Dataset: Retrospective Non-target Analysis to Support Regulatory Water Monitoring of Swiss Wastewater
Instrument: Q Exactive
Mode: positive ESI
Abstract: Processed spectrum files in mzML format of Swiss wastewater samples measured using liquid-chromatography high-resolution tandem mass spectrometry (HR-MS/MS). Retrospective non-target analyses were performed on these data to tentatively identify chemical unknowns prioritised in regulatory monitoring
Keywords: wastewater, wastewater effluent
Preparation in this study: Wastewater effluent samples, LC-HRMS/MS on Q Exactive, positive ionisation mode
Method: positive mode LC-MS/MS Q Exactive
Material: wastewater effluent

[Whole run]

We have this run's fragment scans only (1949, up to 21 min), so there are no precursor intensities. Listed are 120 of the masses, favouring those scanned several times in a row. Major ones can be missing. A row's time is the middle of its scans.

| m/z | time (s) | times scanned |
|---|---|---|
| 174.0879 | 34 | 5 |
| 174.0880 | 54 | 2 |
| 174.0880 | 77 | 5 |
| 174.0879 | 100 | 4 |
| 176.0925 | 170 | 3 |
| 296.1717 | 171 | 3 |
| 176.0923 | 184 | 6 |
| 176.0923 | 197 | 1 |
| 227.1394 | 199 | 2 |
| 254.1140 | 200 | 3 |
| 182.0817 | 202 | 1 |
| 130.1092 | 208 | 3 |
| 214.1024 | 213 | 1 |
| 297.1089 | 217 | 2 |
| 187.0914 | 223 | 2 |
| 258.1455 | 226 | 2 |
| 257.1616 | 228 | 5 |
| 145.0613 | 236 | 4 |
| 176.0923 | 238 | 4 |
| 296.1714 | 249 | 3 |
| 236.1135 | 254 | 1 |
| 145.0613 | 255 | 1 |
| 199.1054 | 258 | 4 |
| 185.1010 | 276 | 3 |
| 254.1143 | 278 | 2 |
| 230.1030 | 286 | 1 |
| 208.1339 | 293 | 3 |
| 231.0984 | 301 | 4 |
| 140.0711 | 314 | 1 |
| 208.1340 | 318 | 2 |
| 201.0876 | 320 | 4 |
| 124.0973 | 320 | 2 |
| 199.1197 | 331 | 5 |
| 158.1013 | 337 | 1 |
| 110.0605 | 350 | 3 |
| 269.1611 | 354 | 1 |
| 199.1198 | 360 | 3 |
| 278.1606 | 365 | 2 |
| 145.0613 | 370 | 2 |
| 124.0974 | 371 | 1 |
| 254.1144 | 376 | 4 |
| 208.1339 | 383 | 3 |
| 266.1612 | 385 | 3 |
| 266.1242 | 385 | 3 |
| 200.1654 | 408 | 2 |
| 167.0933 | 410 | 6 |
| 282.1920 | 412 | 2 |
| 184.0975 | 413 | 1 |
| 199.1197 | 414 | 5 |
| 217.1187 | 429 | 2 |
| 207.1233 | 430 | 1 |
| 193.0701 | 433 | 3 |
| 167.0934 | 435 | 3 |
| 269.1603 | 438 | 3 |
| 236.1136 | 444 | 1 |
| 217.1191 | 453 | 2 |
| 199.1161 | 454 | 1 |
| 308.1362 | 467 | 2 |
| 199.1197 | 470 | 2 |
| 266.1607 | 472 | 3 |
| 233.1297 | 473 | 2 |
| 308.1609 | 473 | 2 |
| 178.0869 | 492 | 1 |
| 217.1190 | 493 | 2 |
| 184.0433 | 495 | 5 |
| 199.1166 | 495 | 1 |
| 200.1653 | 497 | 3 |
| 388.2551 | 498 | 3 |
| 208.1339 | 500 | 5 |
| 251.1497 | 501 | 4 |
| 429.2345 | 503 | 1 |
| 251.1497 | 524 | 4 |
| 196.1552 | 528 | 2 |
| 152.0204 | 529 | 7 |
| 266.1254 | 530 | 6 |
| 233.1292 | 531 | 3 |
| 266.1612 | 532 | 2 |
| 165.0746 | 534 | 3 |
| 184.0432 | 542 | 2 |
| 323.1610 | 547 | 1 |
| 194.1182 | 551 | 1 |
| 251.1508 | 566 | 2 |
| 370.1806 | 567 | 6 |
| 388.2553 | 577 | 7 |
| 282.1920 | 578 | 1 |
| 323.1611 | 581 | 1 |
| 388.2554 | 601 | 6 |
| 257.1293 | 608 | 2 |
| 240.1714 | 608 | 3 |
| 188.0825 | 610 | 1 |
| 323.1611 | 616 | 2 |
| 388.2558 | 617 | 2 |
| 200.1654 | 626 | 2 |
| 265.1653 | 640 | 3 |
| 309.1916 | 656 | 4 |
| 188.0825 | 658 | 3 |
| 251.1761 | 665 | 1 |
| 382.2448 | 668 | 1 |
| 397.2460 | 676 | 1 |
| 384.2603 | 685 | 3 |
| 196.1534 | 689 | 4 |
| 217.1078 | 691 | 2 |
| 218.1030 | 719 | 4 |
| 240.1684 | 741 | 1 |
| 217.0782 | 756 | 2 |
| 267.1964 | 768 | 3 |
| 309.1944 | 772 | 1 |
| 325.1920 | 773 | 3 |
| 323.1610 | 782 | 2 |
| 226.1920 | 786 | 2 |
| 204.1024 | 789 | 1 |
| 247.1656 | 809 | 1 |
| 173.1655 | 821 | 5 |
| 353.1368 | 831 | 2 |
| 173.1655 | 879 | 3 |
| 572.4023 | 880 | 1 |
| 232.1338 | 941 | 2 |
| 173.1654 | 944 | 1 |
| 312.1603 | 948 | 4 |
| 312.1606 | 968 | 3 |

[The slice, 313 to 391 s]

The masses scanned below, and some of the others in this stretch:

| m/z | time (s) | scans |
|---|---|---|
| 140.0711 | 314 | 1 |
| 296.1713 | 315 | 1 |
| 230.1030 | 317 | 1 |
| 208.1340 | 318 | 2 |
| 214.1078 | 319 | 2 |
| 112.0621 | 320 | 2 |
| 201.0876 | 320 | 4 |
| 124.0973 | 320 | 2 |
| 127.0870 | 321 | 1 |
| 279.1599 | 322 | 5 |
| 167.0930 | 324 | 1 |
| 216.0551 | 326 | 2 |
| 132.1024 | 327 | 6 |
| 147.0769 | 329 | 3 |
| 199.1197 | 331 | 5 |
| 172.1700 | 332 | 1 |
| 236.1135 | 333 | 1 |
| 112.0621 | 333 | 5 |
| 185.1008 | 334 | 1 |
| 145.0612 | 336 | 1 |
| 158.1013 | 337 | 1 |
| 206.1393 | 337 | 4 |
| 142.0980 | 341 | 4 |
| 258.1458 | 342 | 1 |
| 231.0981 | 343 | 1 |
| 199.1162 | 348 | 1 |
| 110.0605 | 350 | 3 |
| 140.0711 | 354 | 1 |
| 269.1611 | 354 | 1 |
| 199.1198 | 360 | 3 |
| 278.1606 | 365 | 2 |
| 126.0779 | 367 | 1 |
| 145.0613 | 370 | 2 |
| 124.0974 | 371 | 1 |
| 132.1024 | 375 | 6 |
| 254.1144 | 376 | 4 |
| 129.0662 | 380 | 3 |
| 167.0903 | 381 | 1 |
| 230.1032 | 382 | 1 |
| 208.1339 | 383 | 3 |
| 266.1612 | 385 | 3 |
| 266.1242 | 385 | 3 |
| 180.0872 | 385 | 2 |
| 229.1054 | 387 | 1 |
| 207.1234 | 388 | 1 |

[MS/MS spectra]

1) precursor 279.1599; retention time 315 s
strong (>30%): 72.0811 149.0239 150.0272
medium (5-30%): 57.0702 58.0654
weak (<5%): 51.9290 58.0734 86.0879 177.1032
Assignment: Composition C16H23O4+; not identified further. Some main peaks are unassigned, so the spectrum may be mixed.

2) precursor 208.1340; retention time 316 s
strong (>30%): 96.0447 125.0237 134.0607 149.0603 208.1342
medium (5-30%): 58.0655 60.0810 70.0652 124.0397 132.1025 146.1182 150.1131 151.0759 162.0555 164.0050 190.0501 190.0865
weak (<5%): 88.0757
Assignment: Composition C12H18NO2+; not identified further. (p = 0.93).
Annotated peaks: 58.0655 C3H8N+; 60.0810 C3H10N+; 70.0652 C4H8N+; 88.0757 C4H10NO+; 96.0447 C5H6NO+; 124.0397 C6H6NO2+; 132.1025 C6H14NO2+; 134.0607 C8H8NO+; 149.0603 C9H9O2+; 151.0759 C9H11O2+; 208.1342 C12H18NO2+ precursor

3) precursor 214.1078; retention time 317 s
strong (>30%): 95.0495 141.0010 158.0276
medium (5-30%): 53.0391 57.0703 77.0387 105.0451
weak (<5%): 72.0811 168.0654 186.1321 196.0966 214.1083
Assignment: Best ion formula, uncertain: C10H16NO4+. The call may need more than this one scan. Some main peaks are unassigned, so the spectrum may be mixed.

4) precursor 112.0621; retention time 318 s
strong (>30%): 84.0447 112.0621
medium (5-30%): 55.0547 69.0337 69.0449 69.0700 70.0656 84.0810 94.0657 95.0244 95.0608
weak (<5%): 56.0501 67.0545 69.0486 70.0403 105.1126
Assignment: Composition C3H6N5+; not identified further.

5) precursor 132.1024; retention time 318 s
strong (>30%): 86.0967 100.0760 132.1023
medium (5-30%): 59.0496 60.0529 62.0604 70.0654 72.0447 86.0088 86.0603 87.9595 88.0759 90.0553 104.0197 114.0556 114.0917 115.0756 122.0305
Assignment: C6H14NO2+; most likely C6H13NO2 as [M+H]+. No structure assigned. (p = 0.99).
Candidates for C6H13NO2 [M+H]+, with the chance of each: Leucine, CC(C)CC(N)C(=O)O: 13%; NAE 4:0, CCCC(=O)NCCO: 5%; N-(2-hydroxyethyl)-2-methylpropanamide, CC(C)C(=O)NCCO: 3%; other: 79%
Annotated peaks: 59.0496 C3H7O+; 62.0604 C2H8NO+; 70.0654 C4H8N+; 72.0447 C3H6NO+; 86.0603 C4H8NO+; 86.0967 C5H12N+; 88.0759 C4H10NO+; 90.0553 C3H8NO2+; 100.0760 C5H10NO+; 114.0917 C6H12NO+; 115.0756 C6H11O2+; 132.1023 C6H14NO2+ precursor

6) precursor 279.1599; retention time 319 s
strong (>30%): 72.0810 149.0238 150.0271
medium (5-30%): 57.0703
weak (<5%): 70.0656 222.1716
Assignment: Composition C16H23O4+; not identified further. Some main peaks are unassigned, so the spectrum may be mixed.

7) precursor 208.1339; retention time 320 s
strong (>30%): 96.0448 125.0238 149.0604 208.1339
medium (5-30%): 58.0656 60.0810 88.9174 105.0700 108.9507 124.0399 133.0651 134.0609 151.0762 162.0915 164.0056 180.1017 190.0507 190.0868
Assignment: Composition C12H18NO2+; not identified further. (p = 0.93).
Annotated peaks: 58.0656 C3H8N+; 60.0810 C3H10N+; 96.0448 C5H6NO+; 105.0700 C8H9+; 124.0399 C6H6NO2+; 133.0651 C9H9O+; 134.0609 C8H8NO+; 149.0604 C9H9O2+; 151.0762 C9H11O2+; 162.0915 C10H12NO+; 180.1017 C10H14NO2+; 208.1339 C12H18NO2+ precursor

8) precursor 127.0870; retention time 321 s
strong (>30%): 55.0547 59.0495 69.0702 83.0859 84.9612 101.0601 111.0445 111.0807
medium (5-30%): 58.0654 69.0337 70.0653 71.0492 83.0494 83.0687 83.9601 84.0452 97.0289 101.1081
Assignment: Best ion formula, uncertain: C6H11N2O+. Some main peaks are unassigned, so the spectrum may be mixed.

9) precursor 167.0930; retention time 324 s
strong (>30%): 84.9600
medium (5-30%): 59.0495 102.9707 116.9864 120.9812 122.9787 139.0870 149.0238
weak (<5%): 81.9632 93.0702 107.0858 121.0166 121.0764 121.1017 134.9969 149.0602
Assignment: Best ion formula, uncertain: C7H11N4O+. The call may need more than this one scan. Some main peaks are unassigned, so the spectrum may be mixed.

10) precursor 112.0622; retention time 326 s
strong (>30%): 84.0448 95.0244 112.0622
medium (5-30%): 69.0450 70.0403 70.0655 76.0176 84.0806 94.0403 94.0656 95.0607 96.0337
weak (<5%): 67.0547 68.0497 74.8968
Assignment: Composition C3H6N5+; not identified further.

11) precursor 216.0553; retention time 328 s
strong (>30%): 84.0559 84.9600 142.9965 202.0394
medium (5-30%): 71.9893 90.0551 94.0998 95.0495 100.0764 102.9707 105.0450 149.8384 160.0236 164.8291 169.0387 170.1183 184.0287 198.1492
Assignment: Neutral losses: CH4O to 184.0287. By mass alone: 105.0450 C6H5N2+, 100.0764 C5H10NO+, 95.0495 C6H7O+, 90.0551 C3H8NO2+, 84.0559 C3H6N3+.

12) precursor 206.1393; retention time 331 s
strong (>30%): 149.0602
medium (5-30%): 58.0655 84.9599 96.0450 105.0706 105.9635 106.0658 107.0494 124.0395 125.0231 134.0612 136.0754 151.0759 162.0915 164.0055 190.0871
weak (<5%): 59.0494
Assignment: Best ion formula, uncertain: C9H20NO4+. This scan alone may not settle the call. Some main peaks are unassigned, so the spectrum may be mixed.

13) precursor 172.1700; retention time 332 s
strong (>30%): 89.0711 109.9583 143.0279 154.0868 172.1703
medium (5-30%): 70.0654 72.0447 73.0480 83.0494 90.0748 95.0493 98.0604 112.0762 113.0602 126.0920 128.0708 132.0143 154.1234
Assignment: Best ion formula, uncertain: C10H22NO+. This scan alone may not settle the call.

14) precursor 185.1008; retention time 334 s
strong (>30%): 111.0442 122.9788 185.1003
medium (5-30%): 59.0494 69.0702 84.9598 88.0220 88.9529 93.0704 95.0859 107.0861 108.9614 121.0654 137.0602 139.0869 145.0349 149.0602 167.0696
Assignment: Best ion formula, uncertain: C9H14NO3+. The selected precursor is its M+1 isotope peak.

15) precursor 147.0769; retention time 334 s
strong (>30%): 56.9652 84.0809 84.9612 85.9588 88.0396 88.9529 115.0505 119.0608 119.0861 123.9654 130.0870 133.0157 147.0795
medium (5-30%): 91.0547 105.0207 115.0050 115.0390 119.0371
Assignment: Best ion formula, uncertain: C5H11N2O3+.

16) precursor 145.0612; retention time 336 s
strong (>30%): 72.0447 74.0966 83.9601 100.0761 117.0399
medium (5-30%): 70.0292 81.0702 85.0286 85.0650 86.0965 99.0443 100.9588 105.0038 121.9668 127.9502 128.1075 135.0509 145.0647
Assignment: Composition C5H9N2O3+; not identified further. This scan alone may not settle the call.

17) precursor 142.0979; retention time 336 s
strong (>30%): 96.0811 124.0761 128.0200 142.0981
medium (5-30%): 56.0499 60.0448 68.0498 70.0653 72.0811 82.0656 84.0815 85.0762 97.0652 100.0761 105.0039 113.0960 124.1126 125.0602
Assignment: Composition C6H12N3O+; not identified further. May be an in-source fragment.

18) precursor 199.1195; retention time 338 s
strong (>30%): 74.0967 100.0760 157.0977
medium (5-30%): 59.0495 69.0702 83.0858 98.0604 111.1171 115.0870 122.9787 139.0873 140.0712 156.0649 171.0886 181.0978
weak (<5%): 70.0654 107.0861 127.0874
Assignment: C8H15N4O2+; most likely C8H14N4O2 as [M+H]+. No structure assigned. (p = 0.81).
Annotated peaks: 59.0495 C3H7O+; 69.0702 C5H9+; 70.0654 C4H8N+; 74.0967 C4H12N+; 83.0858 C6H11+; 98.0604 C5H8NO+; 100.0760 C5H10NO+; 115.0870 C5H11N2O+; 139.0873 C7H11N2O+; 140.0712 C7H10NO2+; 157.0977 C7H13N2O2+; 171.0886 C6H11N4O2+

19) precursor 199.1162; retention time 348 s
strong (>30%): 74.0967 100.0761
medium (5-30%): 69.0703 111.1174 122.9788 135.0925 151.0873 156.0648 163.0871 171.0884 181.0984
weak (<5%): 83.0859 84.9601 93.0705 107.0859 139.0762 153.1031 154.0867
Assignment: By mass alone: 111.1174 C8H15+, 100.0761 C5H10NO+, 74.0967 C4H12N+, 69.0703 C5H9+.

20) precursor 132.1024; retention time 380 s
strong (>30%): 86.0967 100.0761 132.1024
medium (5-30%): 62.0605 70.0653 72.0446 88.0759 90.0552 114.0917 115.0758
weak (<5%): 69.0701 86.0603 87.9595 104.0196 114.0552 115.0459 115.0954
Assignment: Composition C6H14NO2+; not identified further. (p = 1.00).
Annotated peaks: 62.0605 C2H8NO+; 70.0653 C4H8N+; 72.0446 C3H6NO+; 86.0603 C4H8NO+; 86.0967 C5H12N+; 88.0759 C4H10NO+; 90.0552 C3H8NO2+; 100.0761 C5H10NO+; 114.0917 C6H12NO+; 115.0758 C6H11O2+; 132.1024 C6H14NO2+ precursor

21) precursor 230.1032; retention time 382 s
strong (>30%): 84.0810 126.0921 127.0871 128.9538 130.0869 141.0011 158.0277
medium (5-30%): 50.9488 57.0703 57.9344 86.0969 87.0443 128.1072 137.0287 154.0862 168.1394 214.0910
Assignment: Best ion formula, uncertain: C10H16NO5+. Some main peaks are unassigned, so the spectrum may be mixed.

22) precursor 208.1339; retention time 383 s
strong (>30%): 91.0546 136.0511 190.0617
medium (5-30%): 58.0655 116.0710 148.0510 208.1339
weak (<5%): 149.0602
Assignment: C12H18NO2+; most likely C12H18NO2 as [M]+. No structure assigned.

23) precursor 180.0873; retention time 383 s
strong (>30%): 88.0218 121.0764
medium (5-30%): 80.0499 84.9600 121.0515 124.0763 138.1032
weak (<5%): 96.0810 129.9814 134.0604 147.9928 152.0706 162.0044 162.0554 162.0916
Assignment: By mass alone: 121.0515 C5H5N4+.

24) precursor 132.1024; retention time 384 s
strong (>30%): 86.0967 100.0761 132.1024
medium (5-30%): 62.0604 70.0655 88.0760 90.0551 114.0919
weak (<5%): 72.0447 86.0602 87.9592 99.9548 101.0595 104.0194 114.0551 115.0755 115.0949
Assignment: C6H14NO2+; most likely C6H13NO2 as [M+H]+. No structure assigned. (p = 0.99).
Candidates for C6H13NO2 [M+H]+, with the chance of each: Leucine, CC(C)CC(N)C(=O)O: 13%; NAE 4:0, CCCC(=O)NCCO: 5%; N-(2-hydroxyethyl)-2-methylpropanamide, CC(C)C(=O)NCCO: 3%; other: 79%
Annotated peaks: 62.0604 C2H8NO+; 70.0655 C4H8N+; 72.0447 C3H6NO+; 86.0602 C4H8NO+; 86.0967 C5H12N+; 88.0760 C4H10NO+; 90.0551 C3H8NO2+; 100.0761 C5H10NO+; 114.0919 C6H12NO+; 115.0755 C6H11O2+; 132.1024 C6H14NO2+ precursor

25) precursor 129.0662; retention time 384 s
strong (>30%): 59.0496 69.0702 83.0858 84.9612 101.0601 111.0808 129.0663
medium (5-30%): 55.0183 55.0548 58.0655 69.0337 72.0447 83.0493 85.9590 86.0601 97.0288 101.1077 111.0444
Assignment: Composition C5H9N2O2+; not identified further.

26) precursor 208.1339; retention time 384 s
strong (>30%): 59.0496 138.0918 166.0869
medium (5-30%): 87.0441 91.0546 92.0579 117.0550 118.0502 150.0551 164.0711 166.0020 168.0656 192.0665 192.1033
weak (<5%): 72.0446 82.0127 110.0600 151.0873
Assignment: Composition C12H18NO2+; not identified further. (p = 0.97).
Annotated peaks: 59.0496 C3H7O+; 72.0446 C3H6NO+; 87.0441 C4H7O2+; 91.0546 C7H7+; 110.0600 C6H8NO+; 138.0918 C8H12NO+; 150.0551 C8H8NO2+; 164.0711 C9H10NO2+; 166.0869 C9H12NO2+; 192.1033 C11H14NO2+

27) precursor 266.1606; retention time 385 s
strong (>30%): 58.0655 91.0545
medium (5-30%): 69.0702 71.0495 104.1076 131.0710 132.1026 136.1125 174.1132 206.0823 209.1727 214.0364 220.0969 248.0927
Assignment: Best ion formula, uncertain: C11H24NO6+. This scan alone may not settle the call. (p = 0.78).
Annotated peaks: 58.0655 C3H8N+; 69.0702 C5H9+; 71.0495 C4H7O+; 91.0545 C7H7+; 104.1076 C5H14NO+; 131.0710 C6H11O3+; 132.1026 C6H14NO2+; 136.1125 C9H14N+; 174.1132 C8H16NO3+

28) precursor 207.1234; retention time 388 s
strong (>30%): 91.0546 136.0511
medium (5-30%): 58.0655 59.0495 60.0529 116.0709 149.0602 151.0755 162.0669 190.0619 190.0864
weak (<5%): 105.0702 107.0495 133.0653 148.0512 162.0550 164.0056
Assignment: By mass alone: 59.0495 C3H7O+, 58.0655 C3H8N+.

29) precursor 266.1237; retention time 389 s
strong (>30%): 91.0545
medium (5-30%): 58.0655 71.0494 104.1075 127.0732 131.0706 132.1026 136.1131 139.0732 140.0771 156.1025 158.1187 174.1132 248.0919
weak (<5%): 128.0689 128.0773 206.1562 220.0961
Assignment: By mass alone: 174.1132 C8H16NO3+, 156.1025 C8H14NO2+, 132.1026 C6H14NO2+, 131.0706 C6H11O3+, 104.1075 C5H14NO+, 71.0494 C4H7O+, 58.0655 C3H8N+. Tentative formulas, best first: C10H20NO7+, score 0.39.

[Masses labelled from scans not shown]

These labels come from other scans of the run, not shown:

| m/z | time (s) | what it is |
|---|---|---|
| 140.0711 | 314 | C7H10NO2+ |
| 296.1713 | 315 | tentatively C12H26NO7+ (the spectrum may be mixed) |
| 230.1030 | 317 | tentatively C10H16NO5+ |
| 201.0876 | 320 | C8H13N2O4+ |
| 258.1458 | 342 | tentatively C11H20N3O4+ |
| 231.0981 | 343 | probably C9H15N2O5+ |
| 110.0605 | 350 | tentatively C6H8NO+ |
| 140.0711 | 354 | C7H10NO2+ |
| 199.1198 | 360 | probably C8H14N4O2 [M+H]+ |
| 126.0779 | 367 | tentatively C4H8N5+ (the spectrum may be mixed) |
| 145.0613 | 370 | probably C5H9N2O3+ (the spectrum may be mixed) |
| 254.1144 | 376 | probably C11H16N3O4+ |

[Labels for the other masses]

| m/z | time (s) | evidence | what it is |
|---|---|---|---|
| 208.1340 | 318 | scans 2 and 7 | C12H18NO2+ |
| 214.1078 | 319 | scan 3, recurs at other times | tentatively C10H16NO4+ (the spectrum may be mixed) (perhaps background, or a peak's tail) |
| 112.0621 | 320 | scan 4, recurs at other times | probably C3H6N5+ (perhaps background, or a peak's tail) |
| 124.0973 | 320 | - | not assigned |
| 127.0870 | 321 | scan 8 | tentatively C6H11N2O+ (the spectrum may be mixed) |
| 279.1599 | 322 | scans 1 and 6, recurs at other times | probably C16H23O4+ (the spectrum may be mixed) (perhaps background, or a peak's tail) |
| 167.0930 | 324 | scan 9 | tentatively C7H11N4O+ (the spectrum may be mixed) |
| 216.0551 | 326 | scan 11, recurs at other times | not assigned (perhaps background, or a peak's tail) |
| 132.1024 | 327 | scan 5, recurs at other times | probably C6H13NO2 [M+H]+ (perhaps background, or a peak's tail) |
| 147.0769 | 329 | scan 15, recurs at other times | tentatively C5H11N2O3+ (perhaps background, or a peak's tail) |
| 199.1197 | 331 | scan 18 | probably C8H14N4O2 [M+H]+ |
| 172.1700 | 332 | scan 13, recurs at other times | tentatively C10H22NO+ (perhaps background, or a peak's tail) |
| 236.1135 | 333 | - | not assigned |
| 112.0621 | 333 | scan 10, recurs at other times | probably C3H6N5+ (perhaps background, or a peak's tail) |
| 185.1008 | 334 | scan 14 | perhaps an isotope peak of C9H14NO3+ |
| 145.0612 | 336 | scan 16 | probably C5H9N2O3+ |
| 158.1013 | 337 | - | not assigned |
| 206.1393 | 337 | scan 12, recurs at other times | tentatively C9H20NO4+ (the spectrum may be mixed) (perhaps background, or a peak's tail) |
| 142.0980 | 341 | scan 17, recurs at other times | probably C6H12N3O+ (perhaps background, or a peak's tail) |
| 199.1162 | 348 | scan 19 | not assigned |
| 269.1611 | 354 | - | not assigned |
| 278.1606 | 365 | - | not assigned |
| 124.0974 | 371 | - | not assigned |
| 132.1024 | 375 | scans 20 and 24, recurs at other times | probably C6H13NO2 [M+H]+ (perhaps background, or a peak's tail) |
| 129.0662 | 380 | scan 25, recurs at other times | probably C5H9N2O2+ (perhaps background, or a peak's tail) |
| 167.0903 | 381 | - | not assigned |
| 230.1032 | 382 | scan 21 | tentatively C10H16NO5+ (the spectrum may be mixed) |
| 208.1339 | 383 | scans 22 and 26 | probably C12H18NO2 [M]+ |
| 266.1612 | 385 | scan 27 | tentatively C11H24NO6+ |
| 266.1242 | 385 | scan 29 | not assigned |
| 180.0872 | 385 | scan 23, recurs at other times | not assigned (perhaps background, or a peak's tail) |
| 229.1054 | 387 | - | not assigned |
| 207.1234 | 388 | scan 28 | not assigned |